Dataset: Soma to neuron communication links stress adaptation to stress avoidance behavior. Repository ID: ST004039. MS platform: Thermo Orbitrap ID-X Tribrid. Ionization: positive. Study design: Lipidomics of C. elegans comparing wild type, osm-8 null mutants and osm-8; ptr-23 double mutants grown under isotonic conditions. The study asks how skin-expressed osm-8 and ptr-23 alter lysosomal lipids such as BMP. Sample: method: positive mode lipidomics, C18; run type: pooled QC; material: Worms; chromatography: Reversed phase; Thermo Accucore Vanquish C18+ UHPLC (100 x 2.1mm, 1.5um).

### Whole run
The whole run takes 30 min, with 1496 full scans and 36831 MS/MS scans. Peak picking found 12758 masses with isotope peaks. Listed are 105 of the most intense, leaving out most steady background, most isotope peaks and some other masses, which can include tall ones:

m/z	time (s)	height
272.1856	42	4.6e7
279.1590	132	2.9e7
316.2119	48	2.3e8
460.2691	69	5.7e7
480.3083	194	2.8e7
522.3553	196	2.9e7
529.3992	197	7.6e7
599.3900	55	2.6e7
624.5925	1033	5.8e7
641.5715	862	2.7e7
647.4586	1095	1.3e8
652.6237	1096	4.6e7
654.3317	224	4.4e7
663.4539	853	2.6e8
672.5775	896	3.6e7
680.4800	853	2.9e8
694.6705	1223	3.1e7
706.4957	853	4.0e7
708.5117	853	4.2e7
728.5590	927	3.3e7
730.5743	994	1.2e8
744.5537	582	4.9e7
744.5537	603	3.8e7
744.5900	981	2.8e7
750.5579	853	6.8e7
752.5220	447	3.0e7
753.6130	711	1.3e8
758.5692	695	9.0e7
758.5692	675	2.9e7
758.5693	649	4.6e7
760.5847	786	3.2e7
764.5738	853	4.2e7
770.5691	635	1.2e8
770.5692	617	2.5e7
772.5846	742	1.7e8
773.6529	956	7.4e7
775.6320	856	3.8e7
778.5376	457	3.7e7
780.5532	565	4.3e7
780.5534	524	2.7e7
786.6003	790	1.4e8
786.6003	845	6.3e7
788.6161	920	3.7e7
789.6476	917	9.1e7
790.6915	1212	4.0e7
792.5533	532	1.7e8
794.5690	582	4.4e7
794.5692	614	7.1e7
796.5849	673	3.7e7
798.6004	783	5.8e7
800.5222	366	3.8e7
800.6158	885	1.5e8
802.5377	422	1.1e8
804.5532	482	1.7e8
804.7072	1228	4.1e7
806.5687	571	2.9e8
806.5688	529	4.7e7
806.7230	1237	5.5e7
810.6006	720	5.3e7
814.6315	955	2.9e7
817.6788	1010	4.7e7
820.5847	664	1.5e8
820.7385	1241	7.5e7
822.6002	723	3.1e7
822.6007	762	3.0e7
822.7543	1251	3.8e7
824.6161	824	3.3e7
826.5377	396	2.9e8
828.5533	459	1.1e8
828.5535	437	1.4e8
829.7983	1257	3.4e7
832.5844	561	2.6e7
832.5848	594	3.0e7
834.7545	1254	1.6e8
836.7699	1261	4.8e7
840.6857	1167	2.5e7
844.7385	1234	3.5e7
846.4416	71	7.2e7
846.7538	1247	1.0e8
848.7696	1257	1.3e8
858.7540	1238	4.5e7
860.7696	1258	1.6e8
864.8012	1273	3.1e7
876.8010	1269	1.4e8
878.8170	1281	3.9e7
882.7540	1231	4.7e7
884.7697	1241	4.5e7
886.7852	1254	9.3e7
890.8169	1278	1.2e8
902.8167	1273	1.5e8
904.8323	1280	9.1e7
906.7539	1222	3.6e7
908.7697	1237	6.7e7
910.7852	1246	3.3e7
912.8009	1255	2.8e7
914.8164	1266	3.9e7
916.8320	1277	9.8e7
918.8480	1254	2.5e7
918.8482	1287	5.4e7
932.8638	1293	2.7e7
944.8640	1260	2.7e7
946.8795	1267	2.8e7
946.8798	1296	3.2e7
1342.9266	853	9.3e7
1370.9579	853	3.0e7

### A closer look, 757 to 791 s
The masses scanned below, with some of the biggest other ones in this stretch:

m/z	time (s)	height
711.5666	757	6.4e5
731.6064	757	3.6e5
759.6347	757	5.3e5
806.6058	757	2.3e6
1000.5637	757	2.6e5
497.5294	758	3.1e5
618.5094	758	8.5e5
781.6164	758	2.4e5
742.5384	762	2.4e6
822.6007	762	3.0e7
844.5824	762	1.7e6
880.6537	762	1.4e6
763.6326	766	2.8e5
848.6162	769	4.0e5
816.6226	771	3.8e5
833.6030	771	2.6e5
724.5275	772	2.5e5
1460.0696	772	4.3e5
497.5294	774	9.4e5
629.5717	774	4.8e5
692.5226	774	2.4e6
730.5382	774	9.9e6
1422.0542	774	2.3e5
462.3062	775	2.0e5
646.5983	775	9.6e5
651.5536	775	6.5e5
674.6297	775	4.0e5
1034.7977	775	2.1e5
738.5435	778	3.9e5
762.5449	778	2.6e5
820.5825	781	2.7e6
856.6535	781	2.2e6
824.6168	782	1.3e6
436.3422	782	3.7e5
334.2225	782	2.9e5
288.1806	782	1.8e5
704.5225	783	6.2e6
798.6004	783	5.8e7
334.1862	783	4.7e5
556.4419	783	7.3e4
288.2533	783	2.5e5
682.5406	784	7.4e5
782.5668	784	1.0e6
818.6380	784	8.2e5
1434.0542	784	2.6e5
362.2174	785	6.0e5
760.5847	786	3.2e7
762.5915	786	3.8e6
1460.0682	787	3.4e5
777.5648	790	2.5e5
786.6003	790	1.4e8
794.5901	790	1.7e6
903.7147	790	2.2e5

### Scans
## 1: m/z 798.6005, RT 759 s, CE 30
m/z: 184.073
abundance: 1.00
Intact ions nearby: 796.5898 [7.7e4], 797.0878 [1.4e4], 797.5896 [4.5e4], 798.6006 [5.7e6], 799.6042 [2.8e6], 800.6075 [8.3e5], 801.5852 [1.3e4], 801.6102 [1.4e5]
Best ion formula, uncertain: C45H85NO8P+.
Assigned peaks:
m/z 184.073 C5H15NO4P+

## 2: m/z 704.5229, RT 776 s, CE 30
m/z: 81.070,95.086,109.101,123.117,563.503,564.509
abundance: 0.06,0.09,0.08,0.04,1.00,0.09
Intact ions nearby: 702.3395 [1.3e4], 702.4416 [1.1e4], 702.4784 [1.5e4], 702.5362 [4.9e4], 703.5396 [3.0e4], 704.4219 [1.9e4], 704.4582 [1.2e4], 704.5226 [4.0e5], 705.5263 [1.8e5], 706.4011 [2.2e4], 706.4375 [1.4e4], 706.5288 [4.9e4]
[M+H]+ of PE 33:1, C38H74NO8P (rule-based lipid annotation).
Assigned peaks:
m/z 81.070 C6H9+
m/z 95.086 C7H11+
m/z 109.101 C8H13+
m/z 123.117 C9H15+
m/z 563.503 C36H67O4+

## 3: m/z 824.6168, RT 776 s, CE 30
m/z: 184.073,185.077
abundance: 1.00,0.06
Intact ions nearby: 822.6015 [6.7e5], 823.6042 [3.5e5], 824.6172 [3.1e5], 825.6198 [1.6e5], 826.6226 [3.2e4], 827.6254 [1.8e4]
Ion C47H87NO8P+, likely [M+H]+ of C47H86NO8P; structure open.
Assigned peaks:
m/z 184.073 C5H15NO4P+

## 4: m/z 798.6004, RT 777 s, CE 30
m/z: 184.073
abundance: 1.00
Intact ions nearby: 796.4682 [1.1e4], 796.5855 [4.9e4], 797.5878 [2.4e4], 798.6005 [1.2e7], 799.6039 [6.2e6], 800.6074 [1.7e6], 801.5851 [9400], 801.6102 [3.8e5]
Best ion formula, uncertain: C45H85NO8P+.
Assigned peaks:
m/z 184.073 C5H15NO4P+

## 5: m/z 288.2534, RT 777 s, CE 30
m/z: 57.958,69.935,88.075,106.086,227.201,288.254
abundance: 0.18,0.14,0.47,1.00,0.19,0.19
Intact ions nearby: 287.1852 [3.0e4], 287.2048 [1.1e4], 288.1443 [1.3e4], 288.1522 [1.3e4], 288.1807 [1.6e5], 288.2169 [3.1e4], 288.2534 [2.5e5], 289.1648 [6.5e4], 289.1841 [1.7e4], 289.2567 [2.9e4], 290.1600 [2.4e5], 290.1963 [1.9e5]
Lauryl diethanolamide, CCCCCCCCCCCC(=O)N(CCO)CCO or a close isomer (C16H33NO3, [M+H]+).
Assigned peaks:
m/z 88.075 C4H10NO+
m/z 106.086 C4H12NO2+
m/z 227.201 C14H27O2+
m/z 288.254 precursor
Ranked candidates for C16H33NO3 [M+H]+:
Lauryl diethanolamide, CCCCCCCCCCCC(=O)N(CCO)CCO 16%
none of these 84%

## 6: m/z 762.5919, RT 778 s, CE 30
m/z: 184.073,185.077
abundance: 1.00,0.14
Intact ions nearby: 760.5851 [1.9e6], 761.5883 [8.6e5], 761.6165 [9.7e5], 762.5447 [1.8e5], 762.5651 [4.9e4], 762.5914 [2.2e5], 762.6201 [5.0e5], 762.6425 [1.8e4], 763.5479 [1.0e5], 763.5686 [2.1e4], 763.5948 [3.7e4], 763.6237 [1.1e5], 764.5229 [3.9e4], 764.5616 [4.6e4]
Probably PC 34:1, C42H82NO8P, as [M+H]+. The selected precursor is its M+2 isotope peak. The spectrum may be mixed.

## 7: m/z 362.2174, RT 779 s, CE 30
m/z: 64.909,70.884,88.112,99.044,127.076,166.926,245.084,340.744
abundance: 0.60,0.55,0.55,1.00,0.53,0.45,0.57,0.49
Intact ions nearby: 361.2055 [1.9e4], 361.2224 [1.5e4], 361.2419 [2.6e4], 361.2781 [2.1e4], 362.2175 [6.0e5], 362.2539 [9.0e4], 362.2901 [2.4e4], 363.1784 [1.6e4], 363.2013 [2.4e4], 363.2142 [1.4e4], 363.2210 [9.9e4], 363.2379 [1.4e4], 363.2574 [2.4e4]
Best ion formula, uncertain: C17H32NO7+. A better scan would help confirm this. Much of the strong signal is not assigned to this ion.

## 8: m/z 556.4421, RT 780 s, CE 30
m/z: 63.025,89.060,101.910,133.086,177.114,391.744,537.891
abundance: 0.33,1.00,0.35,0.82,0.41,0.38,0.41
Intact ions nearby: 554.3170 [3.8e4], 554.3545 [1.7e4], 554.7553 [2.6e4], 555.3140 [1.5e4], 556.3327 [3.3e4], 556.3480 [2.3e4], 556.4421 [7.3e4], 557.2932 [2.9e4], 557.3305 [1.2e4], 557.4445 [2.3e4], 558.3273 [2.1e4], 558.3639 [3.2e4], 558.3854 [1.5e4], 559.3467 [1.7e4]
Ion formula C28H62NO9+; adduct and structure open.
Assigned peaks:
m/z 89.060 C4H9O2+
m/z 133.086 C6H13O3+
m/z 177.114 C11H15NO+•

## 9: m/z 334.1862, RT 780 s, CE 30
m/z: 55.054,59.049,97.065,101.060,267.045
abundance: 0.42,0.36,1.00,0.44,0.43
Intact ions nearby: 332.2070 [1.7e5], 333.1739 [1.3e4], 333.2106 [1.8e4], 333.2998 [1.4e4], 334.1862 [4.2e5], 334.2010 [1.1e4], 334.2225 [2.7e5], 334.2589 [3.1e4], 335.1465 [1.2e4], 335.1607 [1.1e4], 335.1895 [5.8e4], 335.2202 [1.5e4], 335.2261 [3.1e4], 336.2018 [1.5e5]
Best ion formula, uncertain: C15H28NO7+. A better scan would help confirm this.
Assigned peaks:
m/z 55.054 C4H7+
m/z 59.049 C3H7O+
m/z 97.065 C6H9O+
m/z 101.060 C5H9O2+

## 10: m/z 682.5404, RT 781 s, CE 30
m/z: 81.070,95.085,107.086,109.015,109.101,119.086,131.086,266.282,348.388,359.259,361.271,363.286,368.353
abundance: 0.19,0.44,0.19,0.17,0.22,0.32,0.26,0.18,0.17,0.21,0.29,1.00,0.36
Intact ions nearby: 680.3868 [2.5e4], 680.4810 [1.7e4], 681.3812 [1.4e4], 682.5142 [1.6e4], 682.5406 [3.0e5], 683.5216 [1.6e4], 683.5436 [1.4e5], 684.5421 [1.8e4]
Ion formula C43H72NO5+; adduct and structure open.

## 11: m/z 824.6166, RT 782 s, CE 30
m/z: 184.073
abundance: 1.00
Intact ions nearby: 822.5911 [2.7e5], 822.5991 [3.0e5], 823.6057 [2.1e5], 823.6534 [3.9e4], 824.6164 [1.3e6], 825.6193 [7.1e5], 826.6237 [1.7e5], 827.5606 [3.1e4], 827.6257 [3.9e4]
Ion C47H87NO8P+, likely [M+H]+ of C47H86NO8P; structure open.
Assigned peaks:
m/z 184.073 C5H15NO4P+

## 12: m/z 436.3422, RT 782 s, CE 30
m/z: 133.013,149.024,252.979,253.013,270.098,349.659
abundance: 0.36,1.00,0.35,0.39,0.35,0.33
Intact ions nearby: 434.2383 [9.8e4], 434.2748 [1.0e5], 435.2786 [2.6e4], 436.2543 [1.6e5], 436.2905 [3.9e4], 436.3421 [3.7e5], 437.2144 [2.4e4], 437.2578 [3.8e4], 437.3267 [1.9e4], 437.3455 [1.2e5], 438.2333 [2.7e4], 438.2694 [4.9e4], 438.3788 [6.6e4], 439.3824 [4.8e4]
Best ion formula, uncertain: C26H46NO4+. A better scan would help confirm this. Much of the strong signal is not assigned to this ion.

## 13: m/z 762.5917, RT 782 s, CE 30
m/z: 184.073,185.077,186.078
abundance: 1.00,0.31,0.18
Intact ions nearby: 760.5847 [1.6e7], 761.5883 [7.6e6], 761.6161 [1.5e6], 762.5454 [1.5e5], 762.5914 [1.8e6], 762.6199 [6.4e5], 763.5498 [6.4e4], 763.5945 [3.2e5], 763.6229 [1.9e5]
Probably PC 34:1, C42H82NO8P, as [M+H]+. The selected precursor is its M+2 isotope peak.

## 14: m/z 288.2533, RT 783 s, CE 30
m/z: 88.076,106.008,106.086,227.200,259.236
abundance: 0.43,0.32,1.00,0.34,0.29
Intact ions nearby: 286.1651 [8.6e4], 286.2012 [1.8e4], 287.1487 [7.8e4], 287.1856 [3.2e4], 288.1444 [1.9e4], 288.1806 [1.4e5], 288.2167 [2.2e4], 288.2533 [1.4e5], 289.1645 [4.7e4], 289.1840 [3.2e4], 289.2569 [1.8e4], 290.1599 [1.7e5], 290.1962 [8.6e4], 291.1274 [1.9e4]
Tentatively Lauryl diethanolamide, CCCCCCCCCCCC(=O)N(CCO)CCO or a related isomer (C16H33NO3, [M+H]+). The spectrum may be mixed.
Assigned peaks:
m/z 88.076 C4H10NO+
m/z 106.086 C4H12NO2+
m/z 227.200 C14H27O2+
Ranked candidates for C16H33NO3 [M+H]+:
Lauryl diethanolamide, CCCCCCCCCCCC(=O)N(CCO)CCO 32%
none of these 68%

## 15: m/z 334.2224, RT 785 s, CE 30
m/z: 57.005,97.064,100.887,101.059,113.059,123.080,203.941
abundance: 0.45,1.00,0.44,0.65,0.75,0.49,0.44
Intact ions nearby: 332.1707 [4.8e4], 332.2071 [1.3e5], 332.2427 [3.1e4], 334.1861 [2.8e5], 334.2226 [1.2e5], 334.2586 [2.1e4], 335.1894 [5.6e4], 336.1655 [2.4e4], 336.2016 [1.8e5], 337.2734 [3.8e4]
Best ion formula, uncertain: C16H32NO6+. The spectrum may be mixed.
Assigned peaks:
m/z 97.064 C6H9O+
m/z 101.059 C5H9O2+
m/z 113.059 C6H9O2+
m/z 123.080 C8H11O+
Ranked candidates for C16H28O6 [M+NH4]+:
CCCCOC1C(C2COC(C)(C)O2)OC2OC(C)(C)OC21 39%
none of these 61%

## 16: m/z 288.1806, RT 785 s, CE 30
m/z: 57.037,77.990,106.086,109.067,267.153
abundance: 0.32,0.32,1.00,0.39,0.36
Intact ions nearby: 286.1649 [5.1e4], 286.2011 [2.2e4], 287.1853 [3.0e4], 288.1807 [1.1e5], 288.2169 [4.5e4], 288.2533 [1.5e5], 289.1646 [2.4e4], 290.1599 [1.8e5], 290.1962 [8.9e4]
Ion formula C14H26NO5+; adduct and structure open. A better scan would help confirm this. Much of the strong signal is not assigned to this ion. The spectrum may be mixed.

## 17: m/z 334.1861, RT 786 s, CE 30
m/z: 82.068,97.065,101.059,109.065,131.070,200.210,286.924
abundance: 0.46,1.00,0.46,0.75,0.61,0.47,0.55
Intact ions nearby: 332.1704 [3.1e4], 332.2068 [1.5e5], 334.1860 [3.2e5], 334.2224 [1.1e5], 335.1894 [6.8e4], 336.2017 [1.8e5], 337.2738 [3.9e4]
Best ion formula, uncertain: C15H28NO7+. A better scan would help confirm this.
Assigned peaks:
m/z 97.065 C6H9O+
m/z 101.059 C5H9O2+
m/z 109.065 C7H9O+
m/z 131.070 C6H11O3+

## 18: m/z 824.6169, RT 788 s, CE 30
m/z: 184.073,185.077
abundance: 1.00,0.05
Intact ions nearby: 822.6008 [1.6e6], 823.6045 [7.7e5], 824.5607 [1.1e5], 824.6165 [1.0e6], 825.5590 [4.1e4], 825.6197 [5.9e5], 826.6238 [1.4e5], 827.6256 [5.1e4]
Ion formula C47H87NO8P+; adduct and structure open.
Assigned peaks:
m/z 184.073 C5H15NO4P+

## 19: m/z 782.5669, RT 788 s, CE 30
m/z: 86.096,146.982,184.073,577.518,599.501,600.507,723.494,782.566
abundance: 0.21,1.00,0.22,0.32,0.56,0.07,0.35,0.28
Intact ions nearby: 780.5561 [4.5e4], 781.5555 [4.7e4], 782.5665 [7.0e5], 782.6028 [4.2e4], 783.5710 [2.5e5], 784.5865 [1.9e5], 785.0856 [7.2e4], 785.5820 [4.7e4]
Lipid PC 34:1 (C42H82NO8P, [M+Na]+); chains and positions are not fixed.
Assigned peaks:
m/z 86.096 C5H12N+
m/z 146.982 C2H5NaO4P+
m/z 577.518 C37H69O4+
m/z 600.507 C33H72NNaO4P+
m/z 723.494 C39H73NaO8P+
m/z 782.566 precursor

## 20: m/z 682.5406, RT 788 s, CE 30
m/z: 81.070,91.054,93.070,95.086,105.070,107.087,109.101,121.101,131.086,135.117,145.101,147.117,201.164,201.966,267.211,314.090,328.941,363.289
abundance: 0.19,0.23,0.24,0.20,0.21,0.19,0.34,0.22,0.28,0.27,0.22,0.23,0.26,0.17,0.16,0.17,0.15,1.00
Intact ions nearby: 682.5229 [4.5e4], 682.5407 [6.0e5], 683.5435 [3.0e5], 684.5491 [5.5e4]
Ion C43H72NO5+, likely [M+NH4]+ of C43H68O5; structure open.
Assigned peaks:
m/z 81.070 C6H9+
m/z 91.054 C7H7+
m/z 93.070 C7H9+
m/z 95.086 C7H11+
m/z 105.070 C8H9+
m/z 109.101 C8H13+
m/z 121.101 C9H13+
m/z 131.086 C10H11+
m/z 135.117 C10H15+
m/z 145.101 C11H13+
m/z 147.117 C11H15+
m/z 201.164 C15H21+
m/z 267.211 C20H27+
m/z 363.289 C23H39O3+

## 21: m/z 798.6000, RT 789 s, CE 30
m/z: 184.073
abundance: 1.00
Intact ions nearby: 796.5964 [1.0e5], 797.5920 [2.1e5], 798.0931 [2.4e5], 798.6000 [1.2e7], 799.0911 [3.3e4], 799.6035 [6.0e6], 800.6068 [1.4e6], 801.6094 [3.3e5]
Best ion formula, uncertain: C45H85NO8P+.
Assigned peaks:
m/z 184.073 C5H15NO4P+

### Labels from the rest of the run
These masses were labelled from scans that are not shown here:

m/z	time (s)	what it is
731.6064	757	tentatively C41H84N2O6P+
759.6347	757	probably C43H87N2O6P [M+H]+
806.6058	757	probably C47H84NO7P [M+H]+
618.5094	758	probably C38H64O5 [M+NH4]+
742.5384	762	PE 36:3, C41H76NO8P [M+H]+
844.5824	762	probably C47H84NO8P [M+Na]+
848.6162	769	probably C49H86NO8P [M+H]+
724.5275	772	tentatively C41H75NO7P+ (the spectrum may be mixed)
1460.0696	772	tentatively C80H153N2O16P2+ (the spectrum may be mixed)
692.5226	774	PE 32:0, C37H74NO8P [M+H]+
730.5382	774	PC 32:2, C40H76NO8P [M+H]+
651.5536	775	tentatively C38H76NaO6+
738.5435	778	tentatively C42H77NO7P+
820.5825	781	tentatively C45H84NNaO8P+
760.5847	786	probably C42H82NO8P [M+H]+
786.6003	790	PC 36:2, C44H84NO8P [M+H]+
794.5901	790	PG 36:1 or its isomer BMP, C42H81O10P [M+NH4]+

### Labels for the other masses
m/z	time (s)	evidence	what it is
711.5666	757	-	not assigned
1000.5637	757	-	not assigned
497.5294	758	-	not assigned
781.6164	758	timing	probably [M+Na]+ of the molecule that gives 759.6347 (C43H87N2O6P)
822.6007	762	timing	probably [M+H]+ of the molecule that gives 844.5824 (C47H84NO8P)
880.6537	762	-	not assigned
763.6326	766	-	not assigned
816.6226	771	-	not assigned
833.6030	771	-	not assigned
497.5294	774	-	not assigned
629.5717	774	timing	probably [M+H]+ of the molecule that gives 651.5536 (tentatively C38H76O6)
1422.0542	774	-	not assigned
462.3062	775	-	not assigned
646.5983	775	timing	probably [M+NH4]+ of the molecule that gives 651.5536 (tentatively C38H76O6)
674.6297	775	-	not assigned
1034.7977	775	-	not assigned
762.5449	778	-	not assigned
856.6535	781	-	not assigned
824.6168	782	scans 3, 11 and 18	probably C47H86NO8P [M+H]+
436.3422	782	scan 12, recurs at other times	tentatively C26H46NO4+ (the spectrum may be mixed) (perhaps background, or a peak's tail)
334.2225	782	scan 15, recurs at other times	tentatively C16H32NO6+ (the spectrum may be mixed) (perhaps background, or a peak's tail)
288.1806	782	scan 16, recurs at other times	probably C14H26NO5+ (the spectrum may be mixed) (perhaps background, or a peak's tail)
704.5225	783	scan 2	PE 33:1, C38H74NO8P [M+H]+
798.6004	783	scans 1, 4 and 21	tentatively C45H85NO8P+
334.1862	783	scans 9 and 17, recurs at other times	tentatively C15H28NO7+ (perhaps background, or a peak's tail)
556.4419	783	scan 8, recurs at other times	C28H62NO9+ (perhaps background, or a peak's tail)
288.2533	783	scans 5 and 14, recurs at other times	Lauryl diethanolamide or an isomer, C16H33NO3 [M+H]+, usually a lab contaminant (perhaps background, or a peak's tail)
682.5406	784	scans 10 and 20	probably C43H68O5 [M+NH4]+
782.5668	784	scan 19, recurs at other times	PC 34:1, C42H82NO8P [M+Na]+ (perhaps background, or a peak's tail)
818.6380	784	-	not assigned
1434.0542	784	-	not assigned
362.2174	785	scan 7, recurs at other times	tentatively C17H32NO7+ (the spectrum may be mixed) (perhaps background, or a peak's tail)
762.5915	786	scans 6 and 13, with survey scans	probably an isotope peak of 760.5847
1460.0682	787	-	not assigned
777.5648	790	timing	probably [M+H]+ of the molecule that gives 794.5901 (PG 36:1 or its isomer BMP)
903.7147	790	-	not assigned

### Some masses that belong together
- At 757 s, 2 masses probably come from one molecule, C43H87N2O6P: 759.6347 [M+H]+ and 781.6164 [M+Na]+.
- At 762 s, 2 masses probably come from one molecule, C47H84NO8P: 844.5824 [M+Na]+ and 822.6007 [M+H]+.
- At 775 s, 3 masses probably come from one molecule, C38H76O6: 651.5536 [M+Na]+, 629.5717 [M+H]+ and 646.5983 [M+NH4]+.
- At 790 s, 2 masses probably come from one molecule, PG 36:1 or its isomer BMP (C42H81O10P): 794.5901 [M+NH4]+ and 777.5648 [M+H]+.